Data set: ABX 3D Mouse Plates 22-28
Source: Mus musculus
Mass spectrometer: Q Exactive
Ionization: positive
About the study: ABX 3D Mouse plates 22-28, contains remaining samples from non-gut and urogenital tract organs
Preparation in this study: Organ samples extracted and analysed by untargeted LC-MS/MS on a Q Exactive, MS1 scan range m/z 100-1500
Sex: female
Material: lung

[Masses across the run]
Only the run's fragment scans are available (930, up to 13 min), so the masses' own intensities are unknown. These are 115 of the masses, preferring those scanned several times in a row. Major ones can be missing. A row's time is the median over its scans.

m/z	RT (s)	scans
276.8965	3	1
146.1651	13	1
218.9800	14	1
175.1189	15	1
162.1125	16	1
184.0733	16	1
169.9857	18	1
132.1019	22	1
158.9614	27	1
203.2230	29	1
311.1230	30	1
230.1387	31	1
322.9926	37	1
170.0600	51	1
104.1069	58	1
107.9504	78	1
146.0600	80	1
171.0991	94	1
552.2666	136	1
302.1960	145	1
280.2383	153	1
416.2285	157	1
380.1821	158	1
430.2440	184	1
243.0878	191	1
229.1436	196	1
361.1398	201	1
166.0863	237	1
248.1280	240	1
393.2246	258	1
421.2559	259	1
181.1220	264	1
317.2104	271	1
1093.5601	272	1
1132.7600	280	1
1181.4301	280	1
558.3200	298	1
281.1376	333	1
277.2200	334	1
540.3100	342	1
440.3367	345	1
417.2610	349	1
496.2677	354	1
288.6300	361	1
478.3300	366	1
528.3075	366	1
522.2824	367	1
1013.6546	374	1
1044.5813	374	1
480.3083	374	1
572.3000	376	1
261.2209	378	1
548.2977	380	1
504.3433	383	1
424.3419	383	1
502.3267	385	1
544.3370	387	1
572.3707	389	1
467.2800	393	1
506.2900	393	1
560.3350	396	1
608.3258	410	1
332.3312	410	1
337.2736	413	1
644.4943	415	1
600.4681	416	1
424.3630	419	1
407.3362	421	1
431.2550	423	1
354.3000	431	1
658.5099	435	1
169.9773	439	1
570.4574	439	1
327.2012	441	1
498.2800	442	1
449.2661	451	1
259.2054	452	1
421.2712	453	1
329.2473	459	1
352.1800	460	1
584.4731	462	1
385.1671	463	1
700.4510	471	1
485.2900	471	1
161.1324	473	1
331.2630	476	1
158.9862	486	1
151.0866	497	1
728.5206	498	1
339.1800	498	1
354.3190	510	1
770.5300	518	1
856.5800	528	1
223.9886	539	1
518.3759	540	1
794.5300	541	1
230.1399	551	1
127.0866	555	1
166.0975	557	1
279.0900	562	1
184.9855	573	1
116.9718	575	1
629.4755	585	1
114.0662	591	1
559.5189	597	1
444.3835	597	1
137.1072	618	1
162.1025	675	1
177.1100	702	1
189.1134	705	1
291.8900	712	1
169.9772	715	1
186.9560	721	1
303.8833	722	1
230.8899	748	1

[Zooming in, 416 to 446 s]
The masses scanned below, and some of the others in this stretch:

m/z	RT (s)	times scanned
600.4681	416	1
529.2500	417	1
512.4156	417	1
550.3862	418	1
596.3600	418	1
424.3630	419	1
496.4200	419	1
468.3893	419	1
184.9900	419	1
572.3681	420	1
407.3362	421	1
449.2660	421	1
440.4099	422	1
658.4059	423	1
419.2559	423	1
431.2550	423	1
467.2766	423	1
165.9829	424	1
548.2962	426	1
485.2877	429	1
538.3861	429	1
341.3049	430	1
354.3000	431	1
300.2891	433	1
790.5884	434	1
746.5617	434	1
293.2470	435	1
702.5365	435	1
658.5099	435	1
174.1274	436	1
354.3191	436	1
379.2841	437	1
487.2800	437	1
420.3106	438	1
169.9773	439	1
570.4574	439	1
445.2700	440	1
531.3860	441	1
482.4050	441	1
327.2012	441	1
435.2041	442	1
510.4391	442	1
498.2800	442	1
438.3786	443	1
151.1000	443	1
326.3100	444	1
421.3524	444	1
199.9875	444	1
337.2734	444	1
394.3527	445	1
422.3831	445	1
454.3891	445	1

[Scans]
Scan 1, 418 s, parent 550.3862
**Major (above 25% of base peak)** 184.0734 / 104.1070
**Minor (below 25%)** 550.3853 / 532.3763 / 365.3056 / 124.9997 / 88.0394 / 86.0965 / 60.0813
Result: Level 3: LPC 20:1 | C28H56NO7P | [M+H]+.
Fragment ions: 60.0813 C3H10N+; 86.0965 C5H12N+; 88.0394 C3H6NO2+; 104.1070 C5H14NO+; 124.9997 C2H6O4P+; 184.0734 C5H15NO4P+; 365.3056 C23H41O3+; 532.3763 C28H55NO6P+ loss of H2O; 550.3853 precursor

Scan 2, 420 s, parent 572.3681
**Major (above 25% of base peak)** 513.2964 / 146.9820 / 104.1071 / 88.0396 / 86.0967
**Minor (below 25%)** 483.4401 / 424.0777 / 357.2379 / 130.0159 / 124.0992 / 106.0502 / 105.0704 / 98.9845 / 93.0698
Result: Comes out with scan 1, and together they fit one molecule, C28H56NO7P, as [M+H]+ there and [M+Na]+ here. So this ion is probably C28H56NNaO7P+.
Fragment ions: 86.0967 C5H12N+; 88.0396 C3H6NO2+; 93.0698 C7H9+; 104.1071 C5H14NO+; 105.0704 C8H9+; 106.0502 C3H8NO3+; 146.9820 C2H5NaO4P+; 513.2964 C25H47NaO7P+ loss of C3H9N

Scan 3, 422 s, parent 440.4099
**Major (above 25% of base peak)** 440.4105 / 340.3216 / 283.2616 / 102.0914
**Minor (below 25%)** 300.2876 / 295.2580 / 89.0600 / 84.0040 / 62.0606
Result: Likely formula C27H53NO3 ([M+H]+, ion C27H54NO3+). (p = 0.96). Likely class: Fatty Acyls.
Fragment ions: 62.0606 C2H8NO+; 102.0914 C5H12NO+; 340.3216 C21H42NO2+; 440.4105 precursor
Candidates for C27H53NO3 [M+H]+, with the chance of each: 20% CCCCCCCCCCCCCCCC(=O)OCCN1C(C)(C)CC(O)CC1(C)C (in silico); 80% not listed

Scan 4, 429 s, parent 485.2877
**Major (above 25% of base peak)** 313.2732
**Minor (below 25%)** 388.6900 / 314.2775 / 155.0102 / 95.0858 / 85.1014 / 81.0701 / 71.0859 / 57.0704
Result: [M+H]+ of LPG 16:0, C22H45O9P. (p = 0.92).
Fragment ions: 57.0704 C4H9+; 71.0859 C5H11+; 81.0701 C6H9+; 85.1014 C6H13+; 95.0858 C7H11+; 155.0102 C3H8O5P+; 313.2732 C19H37O3+

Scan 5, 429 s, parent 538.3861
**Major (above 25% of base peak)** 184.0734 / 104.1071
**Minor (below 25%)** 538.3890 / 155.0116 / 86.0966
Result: Lipid: LPC 19:0 (C27H56NO7P, [M+H]+).
Fragment ions: 86.0966 C5H12N+; 104.1071 C5H14NO+; 184.0734 C5H15NO4P+; 538.3890 precursor

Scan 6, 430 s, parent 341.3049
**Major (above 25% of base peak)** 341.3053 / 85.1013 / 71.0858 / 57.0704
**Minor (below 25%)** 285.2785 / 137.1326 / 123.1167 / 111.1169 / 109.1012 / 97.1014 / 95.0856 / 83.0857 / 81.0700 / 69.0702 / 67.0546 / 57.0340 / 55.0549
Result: Ion formula C21H41O3+; adduct and structure open. (p = 1.00). Likely class: Glycerolipids.
Fragment ions: 55.0549 C4H7+; 57.0340 C3H5O+; 57.0704 C4H9+; 67.0546 C5H7+; 69.0702 C5H9+; 71.0858 C5H11+; 81.0700 C6H9+; 83.0857 C6H11+; 85.1013 C6H13+; 95.0856 C7H11+; 97.1014 C7H13+; 109.1012 C8H13+; 111.1169 C8H15+; 123.1167 C9H15+; 137.1326 C10H17+; 285.2785 C18H37O2+ loss of C3H4O; 341.3053 precursor

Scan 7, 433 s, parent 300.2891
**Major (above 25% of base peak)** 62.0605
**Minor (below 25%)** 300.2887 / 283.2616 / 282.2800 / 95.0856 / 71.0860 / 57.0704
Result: [M+H]+ of Palmitoylethanolamide (C18H37NO2); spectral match. CCCCCCCCCCCCCCCC(=O)NCCO The spectrum does not place double bonds or branches. Class: Organic acids and derivatives / Carboximidic acids and derivatives.
Fragment ions: 57.0704 C4H9+; 62.0605 C2H8NO+; 71.0860 C5H11+; 95.0856 C7H11+; 282.2800 C18H36NO+ loss of H2O; 300.2887 precursor

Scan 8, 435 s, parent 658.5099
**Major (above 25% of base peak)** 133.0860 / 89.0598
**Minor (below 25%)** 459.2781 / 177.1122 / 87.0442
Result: Likely formula C33H68O11 ([M+NH4]+, ion C33H72NO11+). (p = 0.78). Likely class: Organooxygen compounds.
Fragment ions: 87.0442 C4H7O2+; 89.0598 C4H9O2+; 133.0860 C6H13O3+; 177.1122 C8H17O4+
Candidates for C33H68O11 [M+NH4]+, with the chance of each: 23% C13-Alcohol-10-ethoxylate, CCCCCCCCCCCCCOCCOCCOCCOCCOCCOCCOCCOCCOCCOCCO; 20% CCCCCCCCCCCC(C)OCCOCCOCCOCCOCCOCCOCCOCCOCCOCCO; 5% CC(C)CCCCCCCCCCOCCOCCOCCOCCOCCOCCOCCOCCOCCOCCO; 52% not listed

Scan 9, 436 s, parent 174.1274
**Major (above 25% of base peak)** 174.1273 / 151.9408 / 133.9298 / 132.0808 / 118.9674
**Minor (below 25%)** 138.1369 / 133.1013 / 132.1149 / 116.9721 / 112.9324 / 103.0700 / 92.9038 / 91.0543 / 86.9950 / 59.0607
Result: Best ion formula, uncertain: C12H16N+. A better scan would help confirm this.

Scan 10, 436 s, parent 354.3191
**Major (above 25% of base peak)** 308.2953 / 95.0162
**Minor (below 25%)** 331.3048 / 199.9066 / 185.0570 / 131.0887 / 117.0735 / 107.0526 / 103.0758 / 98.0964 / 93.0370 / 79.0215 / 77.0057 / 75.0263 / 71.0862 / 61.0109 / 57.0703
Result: Low-mass fragments fit 103.0758 C5H11O2+, 98.0964 C6H12N+, 71.0862 C5H11+, 57.0703 C4H9+. No confident formula. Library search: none.

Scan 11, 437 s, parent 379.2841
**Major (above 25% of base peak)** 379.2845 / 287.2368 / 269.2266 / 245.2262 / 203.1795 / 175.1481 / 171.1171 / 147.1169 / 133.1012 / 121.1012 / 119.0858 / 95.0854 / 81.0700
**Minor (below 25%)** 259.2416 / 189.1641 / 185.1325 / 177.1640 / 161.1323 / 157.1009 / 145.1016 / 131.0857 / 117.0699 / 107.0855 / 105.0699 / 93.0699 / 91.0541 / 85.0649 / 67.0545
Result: Likely formula C23H38O4 ([M+H]+, ion C23H39O4+). (p = 0.99). Likely class: Glycerolipids.
Fragment ions: 67.0545 C5H7+; 81.0700 C6H9+; 85.0649 C5H9O+; 91.0541 C7H7+; 93.0699 C7H9+; 95.0854 C7H11+; 105.0699 C8H9+; 107.0855 C8H11+; 117.0699 C9H9+; 119.0858 C9H11+; 121.1012 C9H13+; 131.0857 C10H11+; 133.1012 C10H13+; 145.1016 C11H13+; 147.1169 C11H15+; 157.1009 C12H13+; 161.1323 C12H17+; 171.1171 C13H15+; 175.1481 C13H19+; 177.1640 C13H21+; 185.1325 C14H17+; 189.1641 C14H21+; 203.1795 C15H23+; 245.2262 C18H29+; 259.2416 C19H31+; 269.2266 C20H29+; 287.2368 C20H31O+ loss of C3H8O3; 379.2845 precursor

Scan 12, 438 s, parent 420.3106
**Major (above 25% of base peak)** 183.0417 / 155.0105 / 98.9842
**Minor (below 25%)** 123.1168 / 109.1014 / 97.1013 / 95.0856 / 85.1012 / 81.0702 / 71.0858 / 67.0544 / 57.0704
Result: Ion formula C25H42NO4+; adduct and structure open. A better scan would help confirm this. Much of the strong signal is not assigned to this ion.

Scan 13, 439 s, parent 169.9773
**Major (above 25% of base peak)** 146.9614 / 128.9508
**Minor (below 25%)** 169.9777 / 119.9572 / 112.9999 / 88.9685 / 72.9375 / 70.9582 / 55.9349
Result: Likely inorganic or metal-containing ion. (p = 0.80)

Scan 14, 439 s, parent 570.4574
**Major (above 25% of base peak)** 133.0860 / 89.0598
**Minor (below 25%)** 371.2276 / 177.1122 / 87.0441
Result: Likely formula C29H60O9 ([M+NH4]+, ion C29H64NO9+). (p = 0.96). Likely class: Organooxygen compounds.
Fragment ions: 87.0441 C4H7O2+; 89.0598 C4H9O2+; 133.0860 C6H13O3+; 177.1122 C8H17O4+; 371.2276 C16H35O9+
Candidates for C29H60O9 [M+NH4]+, with the chance of each: 26% CCCCCCCCCCCC(C)OCCOCCOCCOCCOCCOCCOCCOCCO; 14% CCCCCCCCCCCCCOCCOCCOCCOCCOCCOCCOCCOCCO; 4% CCCCCCCCCCC(CC)OCCOCCOCCOCCOCCOCCOCCOCCO (in silico); 3% CCCCCCC(CCCCCC)OCCOCCOCCOCCOCCOCCOCCOCCO (in silico); 53% not listed

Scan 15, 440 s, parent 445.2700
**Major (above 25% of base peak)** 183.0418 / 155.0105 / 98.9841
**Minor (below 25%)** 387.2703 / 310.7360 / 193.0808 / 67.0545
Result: Candidate ion formulas, none certain: C23H42O6P+, score 0.31; C21H43NaO6P+, score 0.22. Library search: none.

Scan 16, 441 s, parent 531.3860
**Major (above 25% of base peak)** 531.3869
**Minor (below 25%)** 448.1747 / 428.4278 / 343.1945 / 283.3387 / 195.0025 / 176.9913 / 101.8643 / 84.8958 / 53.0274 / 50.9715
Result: Best ion formula, uncertain: C27H56NaO8+. This ion alone may not settle the call.

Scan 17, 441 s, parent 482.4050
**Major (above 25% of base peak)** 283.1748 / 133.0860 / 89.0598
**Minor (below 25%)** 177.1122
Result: Likely formula C25H52O7 ([M+NH4]+, ion C25H56NO7+). (p = 0.89). Likely class: Organooxygen compounds.
Fragment ions: 283.1748 C12H27O7+
Candidates for C25H52O7 [M+NH4]+, with the chance of each: 27% CCCCCCCCCCCCCOCCOCCOCCOCCOCCOCCO; 8% CCCCCCCCCCCC(C)OCCOCCOCCOCCOCCOCCO (in silico); 65% not listed

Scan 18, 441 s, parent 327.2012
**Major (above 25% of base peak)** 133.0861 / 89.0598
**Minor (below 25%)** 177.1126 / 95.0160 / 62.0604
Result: C14H30O8, seen as [M+H]+; assigned to heptaethylene glycol, OCCOCCOCCOCCOCCOCCOCCO. (p = 0.96). Likely class: Organooxygen compounds.
Fragment ions: 89.0598 C4H9O2+ (*CCOCCO); 133.0861 C6H13O3+ (*CCOCCOCCO); 177.1126 C8H17O4+ (*CCOCCOCCOCCO)
Candidates for C14H30O8 [M+H]+, with the chance of each: 96% heptaethylene glycol, OCCOCCOCCOCCOCCOCCOCCO; 4% not listed

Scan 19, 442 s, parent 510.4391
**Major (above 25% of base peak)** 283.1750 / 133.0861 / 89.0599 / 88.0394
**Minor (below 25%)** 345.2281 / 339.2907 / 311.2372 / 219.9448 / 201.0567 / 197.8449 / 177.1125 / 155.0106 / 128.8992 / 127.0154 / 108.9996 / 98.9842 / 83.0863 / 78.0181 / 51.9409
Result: Low-mass fragments fit 133.0861 C6H13O3+, 89.0599 C4H9O2+, 88.0394 C3H6NO2+. No confident formula. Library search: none.

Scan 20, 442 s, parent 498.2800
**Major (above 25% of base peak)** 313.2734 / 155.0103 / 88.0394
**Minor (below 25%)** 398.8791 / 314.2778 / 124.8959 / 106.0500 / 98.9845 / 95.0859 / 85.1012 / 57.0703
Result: A weak lead: LPS 16:0, C22H44NO9P, [M+H]+. (p = 0.53).
Fragment ions: 57.0703 C4H9+; 85.1012 C6H13+; 88.0394 C3H6NO2+; 95.0859 C7H11+; 98.9845 H4O4P+; 106.0500 C3H8NO3+; 155.0103 C3H8O5P+; 313.2734 C19H37O3+

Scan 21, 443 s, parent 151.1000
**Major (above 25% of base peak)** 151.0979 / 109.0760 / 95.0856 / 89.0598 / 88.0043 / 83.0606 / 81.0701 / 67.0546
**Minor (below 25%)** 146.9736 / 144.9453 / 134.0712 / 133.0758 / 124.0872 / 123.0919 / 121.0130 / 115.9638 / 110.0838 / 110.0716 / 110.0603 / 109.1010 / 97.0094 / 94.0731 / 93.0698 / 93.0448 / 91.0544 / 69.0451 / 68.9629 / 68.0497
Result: Low-mass fragments fit 124.0872 C6H10N3+, 123.0919 C7H11N2+, 110.0716 C5H8N3+, 110.0603 C6H8NO+, 109.1010 C8H13+, 95.0856 C7H11+, 93.0698 C7H9+, 91.0544 C7H7+, 83.0606 C4H7N2+, 81.0701 C6H9+, 69.0451 C3H5N2+, 68.0497 C4H6N+. No confident formula. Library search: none.

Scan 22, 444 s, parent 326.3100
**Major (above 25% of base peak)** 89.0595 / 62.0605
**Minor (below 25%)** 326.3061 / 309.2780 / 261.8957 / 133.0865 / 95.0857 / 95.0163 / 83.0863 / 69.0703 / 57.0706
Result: Low-mass fragments fit 89.0595 C4H9O2+, 69.0703 C5H9+, 62.0605 C2H8NO+. No confident formula. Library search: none.

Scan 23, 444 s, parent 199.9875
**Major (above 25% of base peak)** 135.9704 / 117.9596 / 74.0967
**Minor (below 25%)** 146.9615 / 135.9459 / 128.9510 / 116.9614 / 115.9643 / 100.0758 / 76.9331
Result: Likely inorganic or metal-containing ion. (p = 0.80)

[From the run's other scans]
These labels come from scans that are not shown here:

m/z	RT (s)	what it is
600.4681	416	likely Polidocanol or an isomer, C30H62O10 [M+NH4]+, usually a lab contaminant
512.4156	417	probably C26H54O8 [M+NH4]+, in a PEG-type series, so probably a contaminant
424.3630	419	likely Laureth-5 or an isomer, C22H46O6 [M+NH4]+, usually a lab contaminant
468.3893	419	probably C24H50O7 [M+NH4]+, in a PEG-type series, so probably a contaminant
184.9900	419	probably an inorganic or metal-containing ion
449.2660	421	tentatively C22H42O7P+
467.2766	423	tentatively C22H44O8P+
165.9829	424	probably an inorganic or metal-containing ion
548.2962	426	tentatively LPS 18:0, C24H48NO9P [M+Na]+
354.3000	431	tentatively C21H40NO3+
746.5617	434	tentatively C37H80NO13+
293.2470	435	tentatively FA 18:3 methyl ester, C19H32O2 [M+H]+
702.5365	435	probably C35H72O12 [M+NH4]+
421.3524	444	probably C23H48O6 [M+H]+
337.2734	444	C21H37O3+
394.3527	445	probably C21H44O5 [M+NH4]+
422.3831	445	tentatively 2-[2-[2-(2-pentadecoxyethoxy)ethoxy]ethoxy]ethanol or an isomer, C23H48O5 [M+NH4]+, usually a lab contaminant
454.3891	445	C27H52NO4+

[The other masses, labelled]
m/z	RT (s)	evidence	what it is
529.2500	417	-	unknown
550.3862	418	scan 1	LPC 20:1, C28H56NO7P [M+H]+
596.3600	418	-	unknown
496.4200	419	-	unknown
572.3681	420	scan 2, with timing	probably [M+Na]+ of the molecule that gives 550.3862 (LPC 20:1)
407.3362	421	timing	probably [M+H]+ of the molecule that gives 424.3630 (likely Laureth-5 or an isomer), usually a lab contaminant
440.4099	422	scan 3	probably C27H53NO3 [M+H]+
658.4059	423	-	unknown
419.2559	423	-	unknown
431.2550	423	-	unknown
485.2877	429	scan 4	LPG 16:0, C22H45O9P [M+H]+
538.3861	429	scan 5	LPC 19:0, C27H56NO7P [M+H]+
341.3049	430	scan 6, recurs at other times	C21H41O3+ (perhaps background, or a peak's tail)
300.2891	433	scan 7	putatively Palmitoylethanolamide or an isomer, C18H37NO2 [M+H]+
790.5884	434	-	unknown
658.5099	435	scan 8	probably C33H68O11 [M+NH4]+
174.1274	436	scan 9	tentatively C12H16N+
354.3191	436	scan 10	unknown
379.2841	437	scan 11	probably C23H38O4 [M+H]+
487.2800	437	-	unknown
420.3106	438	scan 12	probably C25H42NO4+ (the spectrum may be mixed)
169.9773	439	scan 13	probably an inorganic or metal-containing ion
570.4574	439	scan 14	probably C29H60O9 [M+NH4]+
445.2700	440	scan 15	unknown
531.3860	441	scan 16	tentatively C27H56NaO8+
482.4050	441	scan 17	probably C25H52O7 [M+NH4]+
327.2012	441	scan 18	heptaethylene glycol, C14H30O8 [M+H]+, usually a lab contaminant
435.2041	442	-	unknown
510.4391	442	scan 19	unknown
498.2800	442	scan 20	tentatively LPS 16:0, C22H44NO9P [M+H]+
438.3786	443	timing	probably [M+NH4]+ of the molecule that gives 421.3524 (C23H48O6)
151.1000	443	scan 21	unknown
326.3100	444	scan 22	unknown
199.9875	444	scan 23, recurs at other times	probably an inorganic or metal-containing ion (perhaps background, or a peak's tail)

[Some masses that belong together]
- At 418 s, 2 masses probably come from one molecule, LPC 20:1 (C28H56NO7P): 550.3862 [M+H]+ and 572.3681 [M+Na]+.
- At 419 s, 2 masses probably come from one molecule, likely Laureth-5 or an isomer (C22H46O6), usually a lab contaminant: 424.3630 [M+NH4]+ and 407.3362 [M+H]+.
- At 444 s, 2 masses probably come from one molecule, C23H48O6: 421.3524 [M+H]+ and 438.3786 [M+NH4]+.